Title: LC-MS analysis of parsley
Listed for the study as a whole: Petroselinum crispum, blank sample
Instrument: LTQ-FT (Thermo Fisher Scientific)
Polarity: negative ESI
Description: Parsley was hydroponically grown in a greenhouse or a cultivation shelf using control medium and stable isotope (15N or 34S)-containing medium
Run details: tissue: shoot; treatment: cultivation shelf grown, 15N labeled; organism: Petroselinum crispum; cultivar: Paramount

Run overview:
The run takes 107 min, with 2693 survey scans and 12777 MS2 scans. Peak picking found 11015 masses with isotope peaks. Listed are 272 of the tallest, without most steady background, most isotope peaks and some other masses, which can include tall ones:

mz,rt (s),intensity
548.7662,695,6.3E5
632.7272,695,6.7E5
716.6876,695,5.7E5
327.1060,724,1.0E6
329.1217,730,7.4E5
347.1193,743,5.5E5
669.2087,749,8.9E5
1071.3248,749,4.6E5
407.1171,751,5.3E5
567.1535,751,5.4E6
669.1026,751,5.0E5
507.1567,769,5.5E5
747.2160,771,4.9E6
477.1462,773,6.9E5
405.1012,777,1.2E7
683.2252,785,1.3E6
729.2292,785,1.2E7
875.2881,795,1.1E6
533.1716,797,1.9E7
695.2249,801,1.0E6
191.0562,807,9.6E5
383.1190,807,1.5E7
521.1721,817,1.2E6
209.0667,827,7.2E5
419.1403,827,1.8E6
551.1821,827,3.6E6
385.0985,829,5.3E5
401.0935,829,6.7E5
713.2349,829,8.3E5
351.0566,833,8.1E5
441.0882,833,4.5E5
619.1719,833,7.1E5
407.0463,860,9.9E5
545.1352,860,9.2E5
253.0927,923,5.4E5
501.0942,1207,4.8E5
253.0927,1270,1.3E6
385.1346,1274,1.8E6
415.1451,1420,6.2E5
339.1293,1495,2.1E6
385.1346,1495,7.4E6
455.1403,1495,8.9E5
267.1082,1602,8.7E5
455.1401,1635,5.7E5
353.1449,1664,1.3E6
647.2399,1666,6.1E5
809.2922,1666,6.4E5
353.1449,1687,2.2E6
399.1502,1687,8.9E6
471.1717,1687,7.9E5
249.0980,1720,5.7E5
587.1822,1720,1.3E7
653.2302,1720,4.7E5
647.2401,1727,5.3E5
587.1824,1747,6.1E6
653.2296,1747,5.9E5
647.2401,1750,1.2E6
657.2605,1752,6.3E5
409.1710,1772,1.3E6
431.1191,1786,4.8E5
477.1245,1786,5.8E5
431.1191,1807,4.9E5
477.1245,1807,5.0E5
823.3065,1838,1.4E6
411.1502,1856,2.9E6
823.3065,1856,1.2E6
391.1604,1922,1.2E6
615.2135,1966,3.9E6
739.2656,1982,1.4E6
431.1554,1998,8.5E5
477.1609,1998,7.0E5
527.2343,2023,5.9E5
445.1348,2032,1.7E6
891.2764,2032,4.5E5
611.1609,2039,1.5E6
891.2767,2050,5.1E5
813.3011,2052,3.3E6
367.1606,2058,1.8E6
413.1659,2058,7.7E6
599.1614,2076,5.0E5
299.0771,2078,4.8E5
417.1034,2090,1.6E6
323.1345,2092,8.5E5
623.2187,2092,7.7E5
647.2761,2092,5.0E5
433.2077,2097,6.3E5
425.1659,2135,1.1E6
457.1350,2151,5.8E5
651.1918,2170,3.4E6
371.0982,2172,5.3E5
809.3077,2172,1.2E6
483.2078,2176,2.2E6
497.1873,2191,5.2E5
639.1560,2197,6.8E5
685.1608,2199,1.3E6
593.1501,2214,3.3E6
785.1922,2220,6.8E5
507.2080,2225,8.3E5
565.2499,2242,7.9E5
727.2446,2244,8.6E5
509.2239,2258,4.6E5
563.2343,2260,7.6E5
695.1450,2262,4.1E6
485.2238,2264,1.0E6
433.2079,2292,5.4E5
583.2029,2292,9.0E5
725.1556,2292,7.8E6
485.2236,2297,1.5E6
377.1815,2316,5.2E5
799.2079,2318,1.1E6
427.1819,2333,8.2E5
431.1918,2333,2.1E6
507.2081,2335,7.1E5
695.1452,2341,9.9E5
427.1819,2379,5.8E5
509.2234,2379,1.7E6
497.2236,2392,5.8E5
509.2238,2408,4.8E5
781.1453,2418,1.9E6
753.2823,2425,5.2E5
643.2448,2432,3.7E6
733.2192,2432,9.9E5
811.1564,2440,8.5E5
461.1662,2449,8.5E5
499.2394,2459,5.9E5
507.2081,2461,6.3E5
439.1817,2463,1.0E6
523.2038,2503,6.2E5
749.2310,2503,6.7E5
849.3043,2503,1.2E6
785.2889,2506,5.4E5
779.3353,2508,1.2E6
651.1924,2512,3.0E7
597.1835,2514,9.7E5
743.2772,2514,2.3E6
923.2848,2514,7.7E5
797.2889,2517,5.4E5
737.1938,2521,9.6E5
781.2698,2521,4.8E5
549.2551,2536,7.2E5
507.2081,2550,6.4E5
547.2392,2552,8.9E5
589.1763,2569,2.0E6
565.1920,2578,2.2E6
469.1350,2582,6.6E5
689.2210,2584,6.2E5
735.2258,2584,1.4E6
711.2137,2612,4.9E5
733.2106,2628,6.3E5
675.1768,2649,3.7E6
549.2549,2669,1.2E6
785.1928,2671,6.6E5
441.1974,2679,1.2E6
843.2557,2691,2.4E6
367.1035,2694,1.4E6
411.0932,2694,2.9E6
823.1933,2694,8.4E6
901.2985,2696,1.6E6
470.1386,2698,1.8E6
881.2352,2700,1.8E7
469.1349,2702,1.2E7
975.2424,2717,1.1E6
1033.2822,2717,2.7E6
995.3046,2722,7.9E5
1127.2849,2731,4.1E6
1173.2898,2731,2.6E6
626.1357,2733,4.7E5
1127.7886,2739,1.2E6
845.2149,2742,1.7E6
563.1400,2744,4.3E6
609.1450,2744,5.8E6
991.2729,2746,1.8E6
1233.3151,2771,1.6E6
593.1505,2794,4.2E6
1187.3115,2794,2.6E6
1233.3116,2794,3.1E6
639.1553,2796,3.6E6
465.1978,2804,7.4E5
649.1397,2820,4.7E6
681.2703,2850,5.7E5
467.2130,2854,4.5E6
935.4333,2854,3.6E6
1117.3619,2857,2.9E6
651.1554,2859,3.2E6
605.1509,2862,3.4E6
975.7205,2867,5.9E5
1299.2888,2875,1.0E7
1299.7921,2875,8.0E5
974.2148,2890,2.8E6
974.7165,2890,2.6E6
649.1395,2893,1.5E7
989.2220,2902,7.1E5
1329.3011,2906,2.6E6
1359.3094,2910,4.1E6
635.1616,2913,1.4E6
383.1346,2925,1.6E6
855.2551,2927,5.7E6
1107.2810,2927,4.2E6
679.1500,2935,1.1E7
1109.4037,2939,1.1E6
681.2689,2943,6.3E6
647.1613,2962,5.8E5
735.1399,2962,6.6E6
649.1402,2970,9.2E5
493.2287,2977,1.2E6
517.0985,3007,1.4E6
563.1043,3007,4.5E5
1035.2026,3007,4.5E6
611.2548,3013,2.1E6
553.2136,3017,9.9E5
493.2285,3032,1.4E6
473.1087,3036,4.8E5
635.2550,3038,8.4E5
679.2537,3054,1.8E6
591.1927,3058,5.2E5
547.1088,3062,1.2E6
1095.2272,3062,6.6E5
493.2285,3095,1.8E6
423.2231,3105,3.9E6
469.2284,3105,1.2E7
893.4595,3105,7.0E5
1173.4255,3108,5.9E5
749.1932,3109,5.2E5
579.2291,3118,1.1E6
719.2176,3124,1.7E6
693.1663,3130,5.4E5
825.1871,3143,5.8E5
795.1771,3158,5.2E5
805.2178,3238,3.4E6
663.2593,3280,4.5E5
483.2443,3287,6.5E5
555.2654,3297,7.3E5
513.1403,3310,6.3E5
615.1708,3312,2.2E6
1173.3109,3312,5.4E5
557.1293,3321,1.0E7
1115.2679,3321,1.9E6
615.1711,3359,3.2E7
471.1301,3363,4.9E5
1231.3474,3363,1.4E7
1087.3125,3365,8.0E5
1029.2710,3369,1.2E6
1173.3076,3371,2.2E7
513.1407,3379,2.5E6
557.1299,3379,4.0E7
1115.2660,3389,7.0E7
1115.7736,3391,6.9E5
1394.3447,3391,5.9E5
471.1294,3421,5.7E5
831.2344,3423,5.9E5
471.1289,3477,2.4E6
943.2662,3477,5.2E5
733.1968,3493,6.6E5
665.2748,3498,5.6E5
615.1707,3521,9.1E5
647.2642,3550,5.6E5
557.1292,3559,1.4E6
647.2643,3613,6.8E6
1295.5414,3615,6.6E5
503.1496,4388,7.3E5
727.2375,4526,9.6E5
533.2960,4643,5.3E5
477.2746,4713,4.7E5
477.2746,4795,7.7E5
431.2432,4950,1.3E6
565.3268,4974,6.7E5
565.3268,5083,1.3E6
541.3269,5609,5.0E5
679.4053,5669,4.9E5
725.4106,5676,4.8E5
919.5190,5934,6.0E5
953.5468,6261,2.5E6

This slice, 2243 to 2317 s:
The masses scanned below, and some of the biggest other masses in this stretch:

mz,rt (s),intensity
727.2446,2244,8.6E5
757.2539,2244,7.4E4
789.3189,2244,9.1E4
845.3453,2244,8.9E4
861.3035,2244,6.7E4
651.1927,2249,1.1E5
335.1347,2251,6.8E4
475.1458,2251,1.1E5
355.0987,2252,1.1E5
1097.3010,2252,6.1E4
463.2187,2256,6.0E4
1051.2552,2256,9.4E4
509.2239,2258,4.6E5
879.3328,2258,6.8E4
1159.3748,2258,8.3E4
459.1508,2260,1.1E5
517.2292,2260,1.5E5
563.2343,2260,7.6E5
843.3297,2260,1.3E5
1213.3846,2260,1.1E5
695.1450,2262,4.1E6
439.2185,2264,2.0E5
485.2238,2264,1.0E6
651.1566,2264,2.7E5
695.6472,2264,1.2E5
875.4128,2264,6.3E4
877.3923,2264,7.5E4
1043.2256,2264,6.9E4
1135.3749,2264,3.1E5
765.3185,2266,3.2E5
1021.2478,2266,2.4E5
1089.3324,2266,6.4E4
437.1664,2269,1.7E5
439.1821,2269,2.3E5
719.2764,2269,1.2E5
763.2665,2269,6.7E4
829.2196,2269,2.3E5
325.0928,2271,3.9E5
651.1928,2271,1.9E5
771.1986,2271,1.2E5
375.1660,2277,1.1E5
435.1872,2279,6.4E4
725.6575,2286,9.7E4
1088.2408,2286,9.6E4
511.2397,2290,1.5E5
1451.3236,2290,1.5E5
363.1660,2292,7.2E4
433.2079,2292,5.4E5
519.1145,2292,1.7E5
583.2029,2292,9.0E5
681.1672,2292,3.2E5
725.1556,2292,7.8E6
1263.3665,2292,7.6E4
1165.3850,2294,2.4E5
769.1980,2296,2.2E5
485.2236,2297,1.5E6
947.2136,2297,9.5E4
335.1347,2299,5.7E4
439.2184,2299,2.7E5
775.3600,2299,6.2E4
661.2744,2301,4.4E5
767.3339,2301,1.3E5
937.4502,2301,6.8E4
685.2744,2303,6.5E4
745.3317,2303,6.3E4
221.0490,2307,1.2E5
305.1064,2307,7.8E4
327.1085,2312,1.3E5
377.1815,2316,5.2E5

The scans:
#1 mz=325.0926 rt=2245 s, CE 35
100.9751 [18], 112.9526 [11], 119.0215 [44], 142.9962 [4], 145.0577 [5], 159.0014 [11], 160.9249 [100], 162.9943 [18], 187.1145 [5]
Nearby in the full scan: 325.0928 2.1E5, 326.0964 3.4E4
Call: Best ion formula, uncertain: C15H17O8-. A better scan would help confirm this. Some main peaks are unassigned, so the spectrum may be mixed.

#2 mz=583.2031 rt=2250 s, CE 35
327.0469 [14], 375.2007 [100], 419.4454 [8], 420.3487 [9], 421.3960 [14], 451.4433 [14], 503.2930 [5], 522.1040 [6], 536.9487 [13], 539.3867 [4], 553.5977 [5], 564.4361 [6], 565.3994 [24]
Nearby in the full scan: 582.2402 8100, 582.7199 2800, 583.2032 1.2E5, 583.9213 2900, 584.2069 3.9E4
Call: Best ion formula, uncertain: C27H35O14-. A better scan would help confirm this.

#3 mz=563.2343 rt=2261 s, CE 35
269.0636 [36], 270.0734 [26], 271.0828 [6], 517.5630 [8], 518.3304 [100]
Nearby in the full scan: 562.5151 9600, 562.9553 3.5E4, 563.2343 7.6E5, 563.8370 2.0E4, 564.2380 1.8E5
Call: Best ion formula, uncertain: C25H39O14-. A better scan would help confirm this. Some main peaks are unassigned, so the spectrum may be mixed.

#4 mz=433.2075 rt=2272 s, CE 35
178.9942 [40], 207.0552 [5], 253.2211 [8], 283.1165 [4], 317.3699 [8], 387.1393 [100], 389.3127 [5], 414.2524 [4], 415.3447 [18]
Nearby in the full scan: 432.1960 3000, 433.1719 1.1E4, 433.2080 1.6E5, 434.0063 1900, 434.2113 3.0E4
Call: Best ion formula, uncertain: C20H33O10-. A better scan would help confirm this. Some main peaks are unassigned, so the spectrum may be mixed.

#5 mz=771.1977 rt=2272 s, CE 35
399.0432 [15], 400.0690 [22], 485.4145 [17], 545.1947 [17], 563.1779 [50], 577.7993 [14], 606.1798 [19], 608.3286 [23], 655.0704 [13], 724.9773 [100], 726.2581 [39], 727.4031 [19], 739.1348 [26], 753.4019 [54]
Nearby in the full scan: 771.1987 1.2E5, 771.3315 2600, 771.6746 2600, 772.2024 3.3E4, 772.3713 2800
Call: Best ion formula, uncertain: C33H39O21-. Some main peaks are unassigned, so the spectrum may be mixed.

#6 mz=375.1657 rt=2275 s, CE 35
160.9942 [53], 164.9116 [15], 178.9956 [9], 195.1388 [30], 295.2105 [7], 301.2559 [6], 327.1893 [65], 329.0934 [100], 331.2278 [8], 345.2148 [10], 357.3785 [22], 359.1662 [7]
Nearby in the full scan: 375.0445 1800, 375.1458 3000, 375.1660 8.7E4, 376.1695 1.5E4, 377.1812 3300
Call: Ion formula C17H27O9-; adduct and structure open. A better scan would help confirm this. Some main peaks are unassigned, so the spectrum may be mixed.

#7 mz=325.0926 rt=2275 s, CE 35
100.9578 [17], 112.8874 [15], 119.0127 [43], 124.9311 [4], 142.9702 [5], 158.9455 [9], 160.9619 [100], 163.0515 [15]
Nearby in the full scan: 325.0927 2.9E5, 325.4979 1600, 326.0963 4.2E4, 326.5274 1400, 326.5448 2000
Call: Best ion formula, uncertain: C15H17O8-. Some main peaks are unassigned, so the spectrum may be mixed.

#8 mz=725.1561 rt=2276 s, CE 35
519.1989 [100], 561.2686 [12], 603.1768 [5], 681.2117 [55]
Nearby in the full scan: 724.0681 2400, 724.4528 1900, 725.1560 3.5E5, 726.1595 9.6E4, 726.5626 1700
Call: Best ion formula, uncertain: C31H33O20-. A better scan would help confirm this.

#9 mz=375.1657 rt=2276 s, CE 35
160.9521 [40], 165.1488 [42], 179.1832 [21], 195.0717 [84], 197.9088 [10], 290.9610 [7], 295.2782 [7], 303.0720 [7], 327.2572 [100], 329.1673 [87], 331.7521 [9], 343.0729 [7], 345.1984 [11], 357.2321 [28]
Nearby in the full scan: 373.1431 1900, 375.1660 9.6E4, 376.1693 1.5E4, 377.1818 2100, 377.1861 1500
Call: Best ion formula, uncertain: C17H27O9-. Some main peaks are unassigned, so the spectrum may be mixed.

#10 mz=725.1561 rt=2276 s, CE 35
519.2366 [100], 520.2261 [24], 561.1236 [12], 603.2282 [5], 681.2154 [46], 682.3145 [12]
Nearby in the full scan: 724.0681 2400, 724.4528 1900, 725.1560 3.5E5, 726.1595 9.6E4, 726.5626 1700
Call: Best ion formula, uncertain: C31H33O20-. A better scan would help confirm this. Some main peaks are unassigned, so the spectrum may be mixed.

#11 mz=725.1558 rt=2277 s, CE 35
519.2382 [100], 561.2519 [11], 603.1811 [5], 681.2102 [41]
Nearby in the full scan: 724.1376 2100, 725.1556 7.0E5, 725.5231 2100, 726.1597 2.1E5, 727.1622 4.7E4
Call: Best ion formula, uncertain: C31H33O20-. A better scan would help confirm this. Some main peaks are unassigned, so the spectrum may be mixed.

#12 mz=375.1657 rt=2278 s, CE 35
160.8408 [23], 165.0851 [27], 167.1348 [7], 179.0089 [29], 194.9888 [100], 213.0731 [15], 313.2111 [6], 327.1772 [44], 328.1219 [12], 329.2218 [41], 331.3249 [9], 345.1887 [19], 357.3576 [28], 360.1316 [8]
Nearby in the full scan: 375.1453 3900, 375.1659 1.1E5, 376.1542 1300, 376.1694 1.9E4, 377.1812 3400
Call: Ion formula C17H27O9-; adduct and structure open. A better scan would help confirm this. Some main peaks are unassigned, so the spectrum may be mixed.

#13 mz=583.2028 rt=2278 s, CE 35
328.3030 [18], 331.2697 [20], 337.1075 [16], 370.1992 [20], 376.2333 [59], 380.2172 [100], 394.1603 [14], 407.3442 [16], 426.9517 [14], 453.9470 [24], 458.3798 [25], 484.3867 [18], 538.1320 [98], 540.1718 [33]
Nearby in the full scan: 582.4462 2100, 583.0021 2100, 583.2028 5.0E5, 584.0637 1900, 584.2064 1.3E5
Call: Best ion formula, uncertain: C27H35O14-. A better scan would help confirm this. Some main peaks are unassigned, so the spectrum may be mixed.

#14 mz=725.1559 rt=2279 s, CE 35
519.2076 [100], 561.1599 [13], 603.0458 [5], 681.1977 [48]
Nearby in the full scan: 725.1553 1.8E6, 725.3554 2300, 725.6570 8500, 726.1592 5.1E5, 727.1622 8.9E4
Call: Best ion formula, uncertain: C31H33O20-. A better scan would help confirm this.

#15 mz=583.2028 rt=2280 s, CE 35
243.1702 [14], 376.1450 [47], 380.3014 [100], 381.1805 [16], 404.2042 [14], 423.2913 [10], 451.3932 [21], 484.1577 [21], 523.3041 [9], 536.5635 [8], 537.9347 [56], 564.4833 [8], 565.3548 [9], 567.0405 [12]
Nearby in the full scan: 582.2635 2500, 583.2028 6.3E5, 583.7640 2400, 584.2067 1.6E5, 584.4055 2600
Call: Best ion formula, uncertain: C27H35O14-. A better scan would help confirm this. Some main peaks are unassigned, so the spectrum may be mixed.

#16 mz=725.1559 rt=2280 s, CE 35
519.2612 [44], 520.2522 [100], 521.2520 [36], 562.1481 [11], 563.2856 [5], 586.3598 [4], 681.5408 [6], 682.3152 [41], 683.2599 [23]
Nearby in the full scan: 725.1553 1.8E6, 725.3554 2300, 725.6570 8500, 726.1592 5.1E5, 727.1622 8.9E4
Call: Best ion formula, uncertain: C31H33O20-. A better scan would help confirm this. Some main peaks are unassigned, so the spectrum may be mixed.

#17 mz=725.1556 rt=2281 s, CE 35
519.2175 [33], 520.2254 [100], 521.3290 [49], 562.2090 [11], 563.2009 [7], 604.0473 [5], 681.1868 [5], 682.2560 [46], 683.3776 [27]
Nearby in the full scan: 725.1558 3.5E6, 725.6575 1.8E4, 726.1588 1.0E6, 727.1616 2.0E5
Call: Best ion formula, uncertain: C31H33O20-. A better scan would help confirm this. Some main peaks are unassigned, so the spectrum may be mixed.

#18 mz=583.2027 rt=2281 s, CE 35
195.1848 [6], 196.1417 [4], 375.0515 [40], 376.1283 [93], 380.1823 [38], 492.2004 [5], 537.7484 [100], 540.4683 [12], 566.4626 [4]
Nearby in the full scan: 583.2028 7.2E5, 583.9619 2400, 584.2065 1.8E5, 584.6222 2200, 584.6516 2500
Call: Best ion formula, uncertain: C27H35O14-. A better scan would help confirm this. Some main peaks are unassigned, so the spectrum may be mixed.

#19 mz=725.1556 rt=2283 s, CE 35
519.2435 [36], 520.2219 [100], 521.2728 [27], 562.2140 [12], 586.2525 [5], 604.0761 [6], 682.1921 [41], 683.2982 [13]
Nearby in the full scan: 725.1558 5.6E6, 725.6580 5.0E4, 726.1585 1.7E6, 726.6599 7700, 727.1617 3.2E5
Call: Ion formula C31H33O20-; adduct and structure open. A better scan would help confirm this. Some main peaks are unassigned, so the spectrum may be mixed.

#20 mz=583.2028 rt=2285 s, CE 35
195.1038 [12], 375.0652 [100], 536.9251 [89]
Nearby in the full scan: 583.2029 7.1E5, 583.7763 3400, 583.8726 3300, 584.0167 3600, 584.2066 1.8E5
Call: Best ion formula, uncertain: C27H35O14-. A better scan would help confirm this. Some main peaks are unassigned, so the spectrum may be mixed.

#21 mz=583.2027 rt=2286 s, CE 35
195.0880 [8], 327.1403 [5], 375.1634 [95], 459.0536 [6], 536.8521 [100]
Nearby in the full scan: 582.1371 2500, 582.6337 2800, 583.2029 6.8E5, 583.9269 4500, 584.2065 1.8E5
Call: Best ion formula, uncertain: C27H35O14-. A better scan would help confirm this. Some main peaks are unassigned, so the spectrum may be mixed.

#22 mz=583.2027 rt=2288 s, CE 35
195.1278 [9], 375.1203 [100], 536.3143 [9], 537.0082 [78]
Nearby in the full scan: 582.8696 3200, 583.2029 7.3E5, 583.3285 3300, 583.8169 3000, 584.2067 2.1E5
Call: Best ion formula, uncertain: C27H35O14-. A better scan would help confirm this. Some main peaks are unassigned, so the spectrum may be mixed.

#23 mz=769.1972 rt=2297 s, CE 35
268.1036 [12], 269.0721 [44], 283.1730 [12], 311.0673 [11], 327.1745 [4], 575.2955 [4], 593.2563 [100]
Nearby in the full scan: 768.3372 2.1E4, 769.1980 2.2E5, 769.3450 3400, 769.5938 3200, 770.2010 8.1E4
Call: Best ion formula, uncertain: C37H37O18-. A better scan would help confirm this. Some main peaks are unassigned, so the spectrum may be mixed.

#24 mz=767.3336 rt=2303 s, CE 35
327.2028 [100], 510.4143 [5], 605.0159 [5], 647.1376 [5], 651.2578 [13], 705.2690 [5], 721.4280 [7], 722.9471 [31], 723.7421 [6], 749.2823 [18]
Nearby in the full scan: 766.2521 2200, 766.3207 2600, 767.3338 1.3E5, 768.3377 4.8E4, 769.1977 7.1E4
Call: Best ion formula, uncertain: C34H55O19-. Confidence 0.54.
Assigned peaks: 327.2028 C14H31O8-

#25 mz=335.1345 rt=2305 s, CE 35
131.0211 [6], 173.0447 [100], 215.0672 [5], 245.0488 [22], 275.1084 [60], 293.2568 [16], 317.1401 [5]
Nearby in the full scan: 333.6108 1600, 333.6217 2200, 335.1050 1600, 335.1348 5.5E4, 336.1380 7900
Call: Best ion formula, uncertain: C14H23O9-. Confidence 0.57.
Assigned peaks: 173.0447 C7H9O5- loss of C7H14O4

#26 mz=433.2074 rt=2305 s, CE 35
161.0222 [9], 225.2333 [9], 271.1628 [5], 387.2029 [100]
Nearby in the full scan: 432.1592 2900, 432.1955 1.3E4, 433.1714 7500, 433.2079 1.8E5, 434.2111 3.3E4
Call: Best ion formula, uncertain: C20H33O10-. Confidence 0.59.
Assigned peaks: 387.2029 C19H31O8- loss of CH2O2

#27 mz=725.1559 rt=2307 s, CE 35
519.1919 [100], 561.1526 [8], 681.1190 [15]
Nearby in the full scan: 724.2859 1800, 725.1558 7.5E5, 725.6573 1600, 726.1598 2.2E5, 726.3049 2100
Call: Best ion formula, uncertain: C29H32F3O18-. This ion alone may not settle the call.

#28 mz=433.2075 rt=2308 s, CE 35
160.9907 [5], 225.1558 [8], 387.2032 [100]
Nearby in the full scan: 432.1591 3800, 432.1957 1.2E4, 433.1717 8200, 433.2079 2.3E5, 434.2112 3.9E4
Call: Ion formula C20H33O10-; adduct and structure open. Confidence 0.90.
Assigned peaks: 387.2032 C19H31O8- loss of CH2O2

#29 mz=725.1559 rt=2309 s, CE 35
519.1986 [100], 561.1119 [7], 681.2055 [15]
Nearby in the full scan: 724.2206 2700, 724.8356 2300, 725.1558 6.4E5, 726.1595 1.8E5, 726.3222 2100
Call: Best ion formula, uncertain: C29H32F3O18-. This ion alone may not settle the call. Confidence 0.66.

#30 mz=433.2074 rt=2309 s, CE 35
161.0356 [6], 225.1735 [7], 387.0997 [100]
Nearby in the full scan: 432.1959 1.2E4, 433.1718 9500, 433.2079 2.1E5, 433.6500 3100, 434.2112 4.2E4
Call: Best ion formula, uncertain: C20H33O10-. A better scan would help confirm this. Some main peaks are unassigned, so the spectrum may be mixed.

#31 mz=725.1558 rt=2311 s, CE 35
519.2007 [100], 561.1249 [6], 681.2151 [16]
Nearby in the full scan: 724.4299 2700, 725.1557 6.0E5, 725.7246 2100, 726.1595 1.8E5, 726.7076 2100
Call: Best ion formula, uncertain: C29H32F3O18-. This ion alone may not settle the call. Confidence 0.67.

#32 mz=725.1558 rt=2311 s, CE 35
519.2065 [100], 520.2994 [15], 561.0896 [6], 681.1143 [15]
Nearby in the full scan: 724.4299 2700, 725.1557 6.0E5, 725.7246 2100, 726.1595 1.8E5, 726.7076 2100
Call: Best ion formula, uncertain: C29H32F3O18-. This ion alone may not settle the call.

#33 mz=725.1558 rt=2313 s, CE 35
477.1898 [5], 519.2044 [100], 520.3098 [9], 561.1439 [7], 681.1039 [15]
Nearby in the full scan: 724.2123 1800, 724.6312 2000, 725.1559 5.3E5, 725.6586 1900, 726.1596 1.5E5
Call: Best ion formula, uncertain: C29H32F3O18-. This ion alone may not settle the call. Confidence 0.73.

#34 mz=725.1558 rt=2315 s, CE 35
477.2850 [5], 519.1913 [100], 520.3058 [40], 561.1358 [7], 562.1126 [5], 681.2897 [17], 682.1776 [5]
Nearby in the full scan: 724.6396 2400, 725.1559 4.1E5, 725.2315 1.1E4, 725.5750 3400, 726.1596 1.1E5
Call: Best ion formula, uncertain: C29H32F3O18-. This ion alone may not settle the call.

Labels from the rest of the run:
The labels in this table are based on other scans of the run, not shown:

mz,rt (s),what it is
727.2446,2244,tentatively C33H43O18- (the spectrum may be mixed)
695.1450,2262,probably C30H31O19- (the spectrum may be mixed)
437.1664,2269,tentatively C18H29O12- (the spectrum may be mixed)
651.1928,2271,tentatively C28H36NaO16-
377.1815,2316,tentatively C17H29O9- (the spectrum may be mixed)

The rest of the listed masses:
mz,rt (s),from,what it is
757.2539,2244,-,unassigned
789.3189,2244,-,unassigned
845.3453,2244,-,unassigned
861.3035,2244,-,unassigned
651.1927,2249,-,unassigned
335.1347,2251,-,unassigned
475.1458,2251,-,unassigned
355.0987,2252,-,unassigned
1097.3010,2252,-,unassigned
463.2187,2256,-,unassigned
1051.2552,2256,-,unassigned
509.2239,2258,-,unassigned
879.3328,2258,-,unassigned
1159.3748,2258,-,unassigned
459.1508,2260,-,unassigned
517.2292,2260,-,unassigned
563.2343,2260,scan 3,tentatively C25H39O14- (the spectrum may be mixed)
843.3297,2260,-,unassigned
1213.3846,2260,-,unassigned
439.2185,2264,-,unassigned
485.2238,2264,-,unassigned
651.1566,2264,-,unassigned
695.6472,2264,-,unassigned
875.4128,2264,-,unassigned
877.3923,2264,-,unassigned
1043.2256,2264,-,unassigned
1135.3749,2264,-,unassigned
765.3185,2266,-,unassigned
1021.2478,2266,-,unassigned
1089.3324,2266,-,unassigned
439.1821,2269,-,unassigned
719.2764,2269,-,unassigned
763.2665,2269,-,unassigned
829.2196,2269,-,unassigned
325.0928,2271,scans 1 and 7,tentatively C15H17O8- (the spectrum may be mixed)
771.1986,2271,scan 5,tentatively C33H39O21- (the spectrum may be mixed)
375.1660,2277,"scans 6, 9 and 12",probably C17H27O9- (the spectrum may be mixed)
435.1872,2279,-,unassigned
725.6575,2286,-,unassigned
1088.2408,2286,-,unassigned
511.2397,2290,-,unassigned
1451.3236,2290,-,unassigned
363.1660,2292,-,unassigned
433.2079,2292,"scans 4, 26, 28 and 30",tentatively C20H33O10- (the spectrum may be mixed)
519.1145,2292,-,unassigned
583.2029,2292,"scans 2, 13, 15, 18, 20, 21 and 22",tentatively C27H35O14-
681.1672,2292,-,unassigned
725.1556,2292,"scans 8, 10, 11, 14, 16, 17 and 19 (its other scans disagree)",tentatively C31H33O20-
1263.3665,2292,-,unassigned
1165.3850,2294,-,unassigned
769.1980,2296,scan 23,tentatively C37H37O18- (the spectrum may be mixed)
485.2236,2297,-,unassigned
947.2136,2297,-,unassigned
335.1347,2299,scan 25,tentatively C14H23O9-
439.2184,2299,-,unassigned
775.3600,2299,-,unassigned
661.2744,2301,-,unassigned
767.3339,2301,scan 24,tentatively C34H55O19-
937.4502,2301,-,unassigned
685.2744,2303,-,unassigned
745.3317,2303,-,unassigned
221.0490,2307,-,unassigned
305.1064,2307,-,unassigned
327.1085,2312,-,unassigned